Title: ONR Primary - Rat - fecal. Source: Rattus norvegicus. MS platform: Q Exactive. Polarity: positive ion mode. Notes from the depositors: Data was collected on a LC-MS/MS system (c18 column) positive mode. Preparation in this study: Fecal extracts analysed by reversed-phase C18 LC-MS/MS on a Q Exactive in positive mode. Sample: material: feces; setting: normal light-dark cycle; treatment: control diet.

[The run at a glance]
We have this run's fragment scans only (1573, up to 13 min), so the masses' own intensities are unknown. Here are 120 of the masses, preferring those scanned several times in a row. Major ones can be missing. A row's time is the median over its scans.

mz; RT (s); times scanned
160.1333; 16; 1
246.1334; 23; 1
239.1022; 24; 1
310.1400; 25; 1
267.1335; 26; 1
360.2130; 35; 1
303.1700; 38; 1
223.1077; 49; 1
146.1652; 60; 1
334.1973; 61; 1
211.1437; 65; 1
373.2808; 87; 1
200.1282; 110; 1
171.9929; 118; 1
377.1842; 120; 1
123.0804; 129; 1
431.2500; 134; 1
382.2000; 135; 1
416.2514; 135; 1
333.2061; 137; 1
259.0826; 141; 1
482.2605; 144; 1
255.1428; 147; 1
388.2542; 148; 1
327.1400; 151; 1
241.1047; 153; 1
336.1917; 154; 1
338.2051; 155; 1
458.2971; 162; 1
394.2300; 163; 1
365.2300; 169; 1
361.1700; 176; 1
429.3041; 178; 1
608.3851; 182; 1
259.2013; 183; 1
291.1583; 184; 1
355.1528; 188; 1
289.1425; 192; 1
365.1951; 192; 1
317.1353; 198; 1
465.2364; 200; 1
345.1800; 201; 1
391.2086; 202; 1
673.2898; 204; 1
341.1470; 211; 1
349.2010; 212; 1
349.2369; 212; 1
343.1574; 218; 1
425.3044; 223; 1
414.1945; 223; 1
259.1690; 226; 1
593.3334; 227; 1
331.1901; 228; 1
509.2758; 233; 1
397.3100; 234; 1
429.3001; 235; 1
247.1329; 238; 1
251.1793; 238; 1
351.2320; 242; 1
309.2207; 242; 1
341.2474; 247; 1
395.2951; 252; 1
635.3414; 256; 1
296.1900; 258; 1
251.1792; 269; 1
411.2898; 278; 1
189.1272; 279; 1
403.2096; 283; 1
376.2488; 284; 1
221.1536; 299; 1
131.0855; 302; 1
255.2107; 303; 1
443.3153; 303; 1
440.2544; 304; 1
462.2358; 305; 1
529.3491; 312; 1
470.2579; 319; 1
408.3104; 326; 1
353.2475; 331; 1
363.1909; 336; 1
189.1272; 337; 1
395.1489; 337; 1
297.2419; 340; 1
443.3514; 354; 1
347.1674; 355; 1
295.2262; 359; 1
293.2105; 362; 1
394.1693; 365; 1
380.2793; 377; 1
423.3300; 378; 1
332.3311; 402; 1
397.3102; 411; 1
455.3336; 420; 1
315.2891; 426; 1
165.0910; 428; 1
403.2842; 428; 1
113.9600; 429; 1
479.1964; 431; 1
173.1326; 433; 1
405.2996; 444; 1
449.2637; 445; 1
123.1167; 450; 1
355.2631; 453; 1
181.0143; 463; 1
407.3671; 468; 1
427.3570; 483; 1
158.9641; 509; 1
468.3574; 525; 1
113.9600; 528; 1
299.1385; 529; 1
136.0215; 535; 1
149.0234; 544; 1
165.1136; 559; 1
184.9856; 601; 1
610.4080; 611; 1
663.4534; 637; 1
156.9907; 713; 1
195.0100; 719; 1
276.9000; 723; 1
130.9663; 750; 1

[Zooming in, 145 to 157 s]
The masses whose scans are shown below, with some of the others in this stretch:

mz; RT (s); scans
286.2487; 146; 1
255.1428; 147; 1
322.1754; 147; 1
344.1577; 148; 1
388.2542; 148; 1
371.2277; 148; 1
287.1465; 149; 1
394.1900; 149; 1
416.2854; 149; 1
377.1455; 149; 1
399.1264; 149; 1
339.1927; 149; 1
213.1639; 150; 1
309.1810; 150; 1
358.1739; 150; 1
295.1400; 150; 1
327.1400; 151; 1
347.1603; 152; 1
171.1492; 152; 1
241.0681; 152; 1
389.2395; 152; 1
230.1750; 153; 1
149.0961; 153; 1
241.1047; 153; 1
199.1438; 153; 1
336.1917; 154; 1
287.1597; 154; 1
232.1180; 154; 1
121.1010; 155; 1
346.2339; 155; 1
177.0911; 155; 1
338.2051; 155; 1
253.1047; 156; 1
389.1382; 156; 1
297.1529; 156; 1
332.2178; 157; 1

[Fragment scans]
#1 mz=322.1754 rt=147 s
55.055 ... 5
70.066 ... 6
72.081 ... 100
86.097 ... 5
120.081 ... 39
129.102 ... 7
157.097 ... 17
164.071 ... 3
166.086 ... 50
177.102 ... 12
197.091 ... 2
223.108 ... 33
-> [M+H]+ of C16H23N3O4; a weak lead is Val-Gly-Phe, CC(C)C(N)C(=O)NCC(=O)NC(Cc1ccccc1)C(=O)O or something close to it. Confidence 0.65. Likely class: Polypeptides.
Assigned peaks: 55.055 C4H7+ | 70.066 C4H8N+ | 72.081 C4H10N+ | 86.097 C5H12N+ | 120.081 C8H10N+ | 129.102 C6H13N2O+ | 157.097 C7H13N2O2+ | 166.086 C9H12NO2+ | 177.102 C10H13N2O+ | 223.108 C11H15N2O3+ (C5H9NO lost)

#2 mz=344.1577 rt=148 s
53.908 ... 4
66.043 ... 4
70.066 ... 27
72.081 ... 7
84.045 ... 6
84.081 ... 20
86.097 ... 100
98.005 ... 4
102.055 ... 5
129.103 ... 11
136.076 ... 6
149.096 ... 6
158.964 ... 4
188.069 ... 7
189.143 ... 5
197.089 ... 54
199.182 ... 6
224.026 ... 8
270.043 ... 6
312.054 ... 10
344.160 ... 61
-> Comes out with scan 1, and the two masses fit one molecule, C16H23N3O4, as [M+H]+ there and [M+Na]+ here. That would make the ion C16H23N3NaO4+.
Assigned peaks: 70.066 C4H8N+ | 72.081 C4H10N+ | 84.045 C4H6NO+ | 84.081 C5H10N+ | 86.097 C5H12N+ | 102.055 C4H8NO2+ | 129.103 C6H13N2O+ | 136.076 C8H10NO+ | 149.096 C10H13O+ | 188.069 C9H11NNaO2+ | 197.089 C7H14N2NaO3+ | 344.160 precursor

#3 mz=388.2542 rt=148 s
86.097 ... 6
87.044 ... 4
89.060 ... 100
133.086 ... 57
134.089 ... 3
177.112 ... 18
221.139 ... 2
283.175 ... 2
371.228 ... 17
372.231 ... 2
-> Best structure, with high confidence: Octaethylene glycol, OCCOCCOCCOCCOCCOCCOCCOCCO (C16H34O9, [M+NH4]+). Confidence 0.90. Likely class: Organooxygen compounds.
Chance of each structure for C16H34O9 [M+NH4]+: 0.90 Octaethylene glycol, OCCOCCOCCOCCOCCOCCOCCOCCO | 0.10 other
Assigned peaks: 87.044 C4H7O2+ | 89.060 C4H9O2+ (piece *CCOCCO) | 133.086 C6H13O3+ (piece *CCOCCOCCO) | 177.112 C8H17O4+ (piece *CCOCCOCCOCCO) | 371.228 C16H35O9+ (NH3 lost)

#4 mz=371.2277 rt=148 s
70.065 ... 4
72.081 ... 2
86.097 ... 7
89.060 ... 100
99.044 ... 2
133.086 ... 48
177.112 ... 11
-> Appears at about the same time as scan 3, and the two masses fit one molecule, C16H34O9, as [M+NH4]+ there and [M+H]+ here. Best structure, with high confidence: Octaethylene glycol, OCCOCCOCCOCCOCCOCCOCCOCCO (C16H34O9, [M+H]+). Confidence 0.91.
Chance of each structure for C16H34O9 [M+H]+: 0.91 Octaethylene glycol, OCCOCCOCCOCCOCCOCCOCCOCCO | 0.09 other
Assigned peaks: 89.060 C4H9O2+ (piece *CCOCCO) | 133.086 C6H13O3+ (piece *CCOCCOCCO) | 177.112 C8H17O4+ (piece *CCOCCOCCOCCO)

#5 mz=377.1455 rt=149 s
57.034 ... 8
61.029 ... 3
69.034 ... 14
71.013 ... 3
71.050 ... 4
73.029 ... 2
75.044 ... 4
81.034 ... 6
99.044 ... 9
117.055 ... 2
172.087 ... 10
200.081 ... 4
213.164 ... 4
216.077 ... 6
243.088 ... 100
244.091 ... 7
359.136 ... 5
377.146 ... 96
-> C17H20N4O6, seen as [M+H]+. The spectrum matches Riboflavin, Cc1cc2nc3c(=O)[nH]c(=O)nc-3n(CC(O)C(O)C(O)CO)c2cc1C (MSI level 2).
Assigned peaks: 57.034 C3H5O+ | 61.029 C2H5O2+ | 69.034 C4H5O+ | 71.013 C3H3O2+ | 71.050 C4H7O+ | 73.029 C3H5O2+ | 75.044 C3H7O2+ | 81.034 C5H5O+ | 99.044 C5H7O2+ | 117.055 C5H9O3+ | 172.087 C10H10N3+ | 200.081 C11H10N3O+ | 216.077 C11H10N3O2+ | 243.088 C12H11N4O2+ (piece *n1c2nc(=O)[nH]c(=O)c-2nc2cc(C)c(C)cc21) | 359.136 C17H19N4O5+ (H2O lost) | 377.146 precursor

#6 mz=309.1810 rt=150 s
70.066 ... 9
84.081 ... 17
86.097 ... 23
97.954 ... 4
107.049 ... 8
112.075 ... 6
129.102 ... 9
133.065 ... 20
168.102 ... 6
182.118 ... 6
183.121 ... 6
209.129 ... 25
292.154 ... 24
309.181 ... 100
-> Tentative composition C16H25N2O4+. Confidence 0.73.
Assigned peaks: 70.066 C4H8N+ | 84.081 C5H10N+ | 86.097 C5H12N+ | 107.049 C7H7O+ | 112.075 C6H10NO+ | 129.102 C6H13N2O+ | 133.065 C9H9O+ | 168.102 C9H14NO2+ | 182.118 C10H16NO2+ | 209.129 C11H17N2O2+ | 292.154 C16H22NO4+ (NH3 lost) | 309.181 precursor

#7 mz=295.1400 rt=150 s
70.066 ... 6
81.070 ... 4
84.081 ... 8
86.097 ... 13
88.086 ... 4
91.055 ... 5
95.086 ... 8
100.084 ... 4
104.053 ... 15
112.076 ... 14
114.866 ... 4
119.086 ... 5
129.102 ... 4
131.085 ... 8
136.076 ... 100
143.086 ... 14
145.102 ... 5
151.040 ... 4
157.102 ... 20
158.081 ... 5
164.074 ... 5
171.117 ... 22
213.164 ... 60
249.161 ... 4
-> Low-mass fragments fit 171.117 C13H15+, 158.081 C7H12NO3+, 143.086 C11H11+, 136.076 C8H10NO+, 131.085 C10H11+, 119.086 C9H11+, 112.076 C6H10NO+, 95.086 C7H11+, 91.055 C7H7+, 86.097 C5H12N+, 84.081 C5H10N+, 70.066 C4H8N+. Possible markers: 136.076 (tyrosine immonium).

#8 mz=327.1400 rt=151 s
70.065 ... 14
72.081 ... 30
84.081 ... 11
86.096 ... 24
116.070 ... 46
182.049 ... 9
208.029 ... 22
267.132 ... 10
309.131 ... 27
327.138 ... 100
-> Low-mass fragments fit 116.070 C5H10NO2+, 86.096 C5H12N+, 84.081 C5H10N+, 72.081 C4H10N+, 70.065 C4H8N+. Possible markers: 86.096 (leucine or isoleucine immonium), 84.081 (lysine or pipecolate immonium), 70.065 (proline immonium).

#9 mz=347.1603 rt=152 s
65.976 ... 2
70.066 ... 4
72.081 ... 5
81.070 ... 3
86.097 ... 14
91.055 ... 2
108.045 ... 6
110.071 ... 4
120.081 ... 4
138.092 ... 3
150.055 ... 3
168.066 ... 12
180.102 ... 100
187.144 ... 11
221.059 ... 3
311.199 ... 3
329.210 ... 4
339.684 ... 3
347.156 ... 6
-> Tentative composition C18H23N2O5+. A better scan would help confirm this. Confidence 0.71.
Assigned peaks: 72.081 C4H10N+ | 86.097 C5H12N+ | 108.045 C6H6NO+ | 120.081 C8H10N+ | 168.066 C8H10NO3+ | 180.102 C10H14NO2+

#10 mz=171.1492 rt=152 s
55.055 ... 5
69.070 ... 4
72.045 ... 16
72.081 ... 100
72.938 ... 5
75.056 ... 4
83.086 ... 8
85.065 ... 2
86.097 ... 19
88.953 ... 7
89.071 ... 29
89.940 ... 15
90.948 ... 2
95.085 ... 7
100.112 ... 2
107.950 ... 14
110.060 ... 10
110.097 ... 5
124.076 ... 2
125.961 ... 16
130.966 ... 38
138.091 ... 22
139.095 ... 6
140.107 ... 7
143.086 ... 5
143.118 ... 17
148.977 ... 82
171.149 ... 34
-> C9H19N2O+; most likely C9H18N2O as [M+H]+. No structure assigned.

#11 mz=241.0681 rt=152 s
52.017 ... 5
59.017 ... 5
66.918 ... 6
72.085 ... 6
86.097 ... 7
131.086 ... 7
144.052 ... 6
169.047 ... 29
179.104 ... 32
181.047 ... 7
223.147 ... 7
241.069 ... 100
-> Neutral losses: C2H4O2 to 181.047.

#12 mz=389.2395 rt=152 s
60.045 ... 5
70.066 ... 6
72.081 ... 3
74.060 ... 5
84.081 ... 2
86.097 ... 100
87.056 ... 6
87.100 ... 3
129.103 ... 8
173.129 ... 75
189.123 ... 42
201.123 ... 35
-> C17H33N4O6+; most likely C17H32N4O6 as [M+H]+. No structure assigned. Confidence 0.98. Likely class: Polypeptides.
Chance of each structure for C17H32N4O6 [M+H]+: 0.12 CC(C)CC(NC(=O)C(N)CO)C(=O)NC(CC(C)C)C(=O)NCC(=O)O (in silico) | 0.03 CCC(C)C(NC(=O)C(N)CO)C(=O)NC(CC(C)C)C(=O)NCC(=O)O (in silico) | 0.85 other
Assigned peaks: 60.045 C2H6NO+ | 70.066 C4H8N+ | 74.060 C3H8NO+ | 86.097 C5H12N+ | 87.056 C3H7N2O+ | 129.103 C6H13N2O+ | 173.129 C8H17N2O2+ | 189.123 C8H17N2O3+ | 201.123 C9H17N2O3+

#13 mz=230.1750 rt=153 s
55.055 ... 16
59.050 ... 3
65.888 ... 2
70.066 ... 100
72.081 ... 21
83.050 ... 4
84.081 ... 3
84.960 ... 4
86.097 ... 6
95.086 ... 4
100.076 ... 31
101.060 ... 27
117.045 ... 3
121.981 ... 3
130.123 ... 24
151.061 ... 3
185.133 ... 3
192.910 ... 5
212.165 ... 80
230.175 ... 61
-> Ion formula C12H24NO3+; adduct and structure open. Confidence 1.00.
Assigned peaks: 55.055 C4H7+ | 70.066 C4H8N+ | 72.081 C4H10N+ | 86.097 C5H12N+ | 95.086 C7H11+ | 100.076 C5H10NO+ | 101.060 C5H9O2+ | 130.123 C7H16NO+ | 212.165 C12H22NO2+ (H2O lost) | 230.175 precursor

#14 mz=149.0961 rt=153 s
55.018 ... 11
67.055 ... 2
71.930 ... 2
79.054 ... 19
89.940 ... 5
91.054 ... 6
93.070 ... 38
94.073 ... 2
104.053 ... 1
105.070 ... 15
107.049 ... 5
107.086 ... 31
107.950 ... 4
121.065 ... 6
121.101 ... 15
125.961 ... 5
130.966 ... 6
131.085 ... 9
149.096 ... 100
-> Ion formula C10H13O+; adduct and structure open. Confidence 1.00.
Chance of each structure for C10H14O2 [M+H-H2O]+: 0.04 4-cyclohexa-1,5-dien-1-ylbutanoic acid, O=C(O)CCCC1=CCCC=C1 | 0.96 other
Assigned peaks: 55.018 C3H3O+ (C7H10 lost) | 67.055 C5H7+ (C5H6O lost) | 79.054 C6H7+ (C4H6O lost) | 91.054 C7H7+ (C3H6O lost) | 93.070 C7H9+ (C3H4O lost) | 105.070 C8H9+ (C2H4O lost) | 107.049 C7H7O+ (C3H6 lost) | 107.086 C8H11+ (C2H2O lost) | 121.065 C8H9O+ (C2H4 lost) | 121.101 C9H13+ (CO lost) | 131.085 C10H11+ (H2O lost) | 149.096 precursor

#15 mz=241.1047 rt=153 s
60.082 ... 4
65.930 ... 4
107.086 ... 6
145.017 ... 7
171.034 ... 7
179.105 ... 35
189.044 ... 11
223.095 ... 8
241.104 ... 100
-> Tentative composition C10H18NaO5+. Confidence 0.73.
Chance of each structure for C10H18O5 [M+Na]+: 0.20 Hydroxysebacic acid, O=C(O)CCCCCCC(O)CC(=O)O | 0.80 other
Assigned peaks: 107.086 C8H11+ | 179.105 C9H16NaO2+ (CH2O3 lost) | 223.095 C10H16NaO4+ (H2O lost) | 241.104 precursor

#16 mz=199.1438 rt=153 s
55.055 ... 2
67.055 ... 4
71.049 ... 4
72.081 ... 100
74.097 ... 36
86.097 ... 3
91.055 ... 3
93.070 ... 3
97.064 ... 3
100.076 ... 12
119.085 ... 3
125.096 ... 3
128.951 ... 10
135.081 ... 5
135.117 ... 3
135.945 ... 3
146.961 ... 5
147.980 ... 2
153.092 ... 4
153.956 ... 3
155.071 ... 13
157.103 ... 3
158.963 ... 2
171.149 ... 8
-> Ion formula C10H19N2O2+; adduct and structure open. Confidence 1.00.
Chance of each structure: 0.18 3,6-Diisopropylpiperazine-2,5-dione, CC(C)C1NC(=O)C(C(C)C)NC1=O as [M+H]+ | 0.04 3-propan-2-yl-6-propylpiperazine-2,5-dione, CCCC1NC(=O)C(C(C)C)NC1=O as [M+H]+ | 0.04 Valylvaline, CC(C)C(N)C(=O)NC(C(=O)O)C(C)C as [M+H-H2O]+ | 0.74 other
Assigned peaks: 72.081 C4H10N+ | 74.097 C4H12N+ | 100.076 C5H10NO+ (C5H9NO lost) | 135.081 C9H11O+ | 153.092 C9H13O2+ (CH6N2 lost) | 171.149 C9H19N2O+ (CO lost)

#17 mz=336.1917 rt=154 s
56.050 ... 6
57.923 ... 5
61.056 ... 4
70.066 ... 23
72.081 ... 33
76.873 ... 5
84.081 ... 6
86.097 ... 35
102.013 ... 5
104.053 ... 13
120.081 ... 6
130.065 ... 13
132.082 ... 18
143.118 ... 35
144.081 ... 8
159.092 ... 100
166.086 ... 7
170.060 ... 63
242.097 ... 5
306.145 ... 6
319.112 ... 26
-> Tentative composition C17H26N3O4+. Another ion of the same compound would help confirm this. Confidence 0.59.
Assigned peaks: 56.050 C3H6N+ | 70.066 C4H8N+ | 72.081 C4H10N+ | 84.081 C5H10N+ | 86.097 C5H12N+ | 120.081 C8H10N+ | 130.065 C9H8N+ | 132.082 C9H10N+ | 143.118 C7H15N2O+ | 144.081 C10H10N+ | 159.092 C10H11N2+ | 166.086 C9H12NO2+ | 170.060 C11H8NO+ | 306.145 C15H20N3O4+ (C2H6 lost)

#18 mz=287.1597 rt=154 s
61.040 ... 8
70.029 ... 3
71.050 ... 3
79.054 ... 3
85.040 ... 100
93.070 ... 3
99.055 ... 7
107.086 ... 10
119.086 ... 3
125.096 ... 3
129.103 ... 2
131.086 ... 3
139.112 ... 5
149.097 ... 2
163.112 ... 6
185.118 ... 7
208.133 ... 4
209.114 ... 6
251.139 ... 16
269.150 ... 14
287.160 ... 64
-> Tentative composition C13H23N2O5+. Confidence 0.72.
Assigned peaks: 85.040 C3H5N2O+ | 99.055 C4H7N2O+ | 107.086 C8H11+ | 139.112 C9H15O+ | 163.112 C11H15O+ | 185.118 C10H17O3+ | 209.114 C7H17N2O5+ (C6H6 lost) | 251.139 C13H19N2O3+ (2 H2O lost) | 269.150 C13H21N2O4+ (H2O lost) | 287.160 precursor

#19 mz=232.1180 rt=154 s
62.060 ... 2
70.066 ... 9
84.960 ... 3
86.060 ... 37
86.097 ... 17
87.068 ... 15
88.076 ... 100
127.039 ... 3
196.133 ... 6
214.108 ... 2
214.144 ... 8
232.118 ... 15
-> Ion formula C10H18NO5+; adduct and structure open. A better scan would help confirm this. Confidence 0.93.
Assigned peaks: 70.066 C4H8N+ | 86.060 C4H8NO+ | 86.097 C5H12N+ | 88.076 C4H10NO+ | 232.118 precursor

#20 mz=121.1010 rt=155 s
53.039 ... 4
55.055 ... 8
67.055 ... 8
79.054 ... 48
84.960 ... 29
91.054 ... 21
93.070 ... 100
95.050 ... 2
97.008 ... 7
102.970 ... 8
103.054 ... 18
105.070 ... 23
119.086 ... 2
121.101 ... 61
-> Ion formula C9H13+; adduct and structure open. Confidence 1.00.
Assigned peaks: 55.055 C4H7+ (C5H6 lost) | 67.055 C5H7+ (C4H6 lost) | 79.054 C6H7+ (C3H6 lost) | 91.054 C7H7+ (C2H6 lost) | 93.070 C7H9+ (C2H4 lost) | 105.070 C8H9+ (CH4 lost) | 121.101 precursor

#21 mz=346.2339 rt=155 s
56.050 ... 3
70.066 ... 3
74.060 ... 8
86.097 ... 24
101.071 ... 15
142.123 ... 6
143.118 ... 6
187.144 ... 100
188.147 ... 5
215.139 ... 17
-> C16H32N3O5+; most likely C16H31N3O5 as [M+H]+. No structure assigned. Confidence 0.98. Likely class: Polypeptides.
Chance of each structure for C16H31N3O5 [M+H]+: 0.13 Thr-Ile-Ile, CCC(C)C(NC(=O)C(NC(=O)C(N)C(C)O)C(C)CC)C(=O)O | 0.07 Thr-Ile-Leu, CCC(C)C(NC(=O)C(N)C(C)O)C(=O)NC(CC(C)C)C(=O)O | 0.05 Thr-Leu-Ile, CCC(C)C(NC(=O)C(CC(C)C)NC(=O)C(N)C(C)O)C(=O)O | 0.75 other
Assigned peaks: 74.060 C3H8NO+ | 86.097 C5H12N+ | 101.071 C4H9N2O+ | 142.123 C8H16NO+ | 143.118 C7H15N2O+ | 187.144 C9H19N2O2+ | 215.139 C10H19N2O3+

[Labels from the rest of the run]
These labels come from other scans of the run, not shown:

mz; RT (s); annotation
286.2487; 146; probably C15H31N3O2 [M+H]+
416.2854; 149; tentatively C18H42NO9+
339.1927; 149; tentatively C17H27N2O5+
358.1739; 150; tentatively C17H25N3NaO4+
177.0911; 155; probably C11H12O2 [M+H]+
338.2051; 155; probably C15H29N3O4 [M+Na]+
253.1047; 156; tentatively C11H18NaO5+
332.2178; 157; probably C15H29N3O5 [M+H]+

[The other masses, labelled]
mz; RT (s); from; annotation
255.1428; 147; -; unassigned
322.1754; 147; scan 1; tentatively Val-Gly-Phe or an isomer, C16H23N3O4 [M+H]+
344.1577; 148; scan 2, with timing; probably [M+Na]+ of the molecule that gives 322.1754 (tentatively Val-Gly-Phe or an isomer)
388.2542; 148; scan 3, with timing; probably [M+NH4]+ of the molecule that gives 371.2277 (Octaethylene glycol), usually a lab contaminant
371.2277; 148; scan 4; Octaethylene glycol, C16H34O9 [M+H]+, usually a lab contaminant
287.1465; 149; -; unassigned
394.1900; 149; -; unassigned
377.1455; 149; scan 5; putatively Riboflavin, C17H20N4O6 [M+H]+
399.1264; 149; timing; probably [M+Na]+ of the molecule that gives 377.1455 (putatively Riboflavin)
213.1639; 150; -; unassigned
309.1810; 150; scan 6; tentatively C16H25N2O4+
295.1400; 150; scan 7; unassigned
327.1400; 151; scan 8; unassigned
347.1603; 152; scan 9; tentatively C18H23N2O5+
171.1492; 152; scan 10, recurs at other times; probably C9H18N2O [M+H]+ (perhaps background, or a peak's tail)
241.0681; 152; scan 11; unassigned
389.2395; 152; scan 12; probably C17H32N4O6 [M+H]+
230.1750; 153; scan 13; C12H24NO3+
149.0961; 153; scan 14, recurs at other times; C10H13O+ (perhaps background, or a peak's tail)
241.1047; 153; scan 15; tentatively C10H18NaO5+
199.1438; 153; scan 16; C10H19N2O2+
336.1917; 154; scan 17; tentatively C17H26N3O4+
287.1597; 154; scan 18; tentatively C13H23N2O5+
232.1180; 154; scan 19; probably C10H18NO5+
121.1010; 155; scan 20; C9H13+
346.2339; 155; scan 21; probably C16H31N3O5 [M+H]+
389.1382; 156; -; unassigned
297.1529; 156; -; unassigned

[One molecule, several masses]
- At 147 s, 2 masses probably come from one molecule, tentatively Val-Gly-Phe or an isomer (C16H23N3O4): 322.1754 [M+H]+ and 344.1577 [M+Na]+.
- At 148 s, 2 masses probably come from one molecule, Octaethylene glycol (C16H34O9), usually a lab contaminant: 371.2277 [M+H]+ and 388.2542 [M+NH4]+.
- At 149 s, 2 masses probably come from one molecule, putatively Riboflavin (C17H20N4O6): 377.1455 [M+H]+ and 399.1264 [M+Na]+.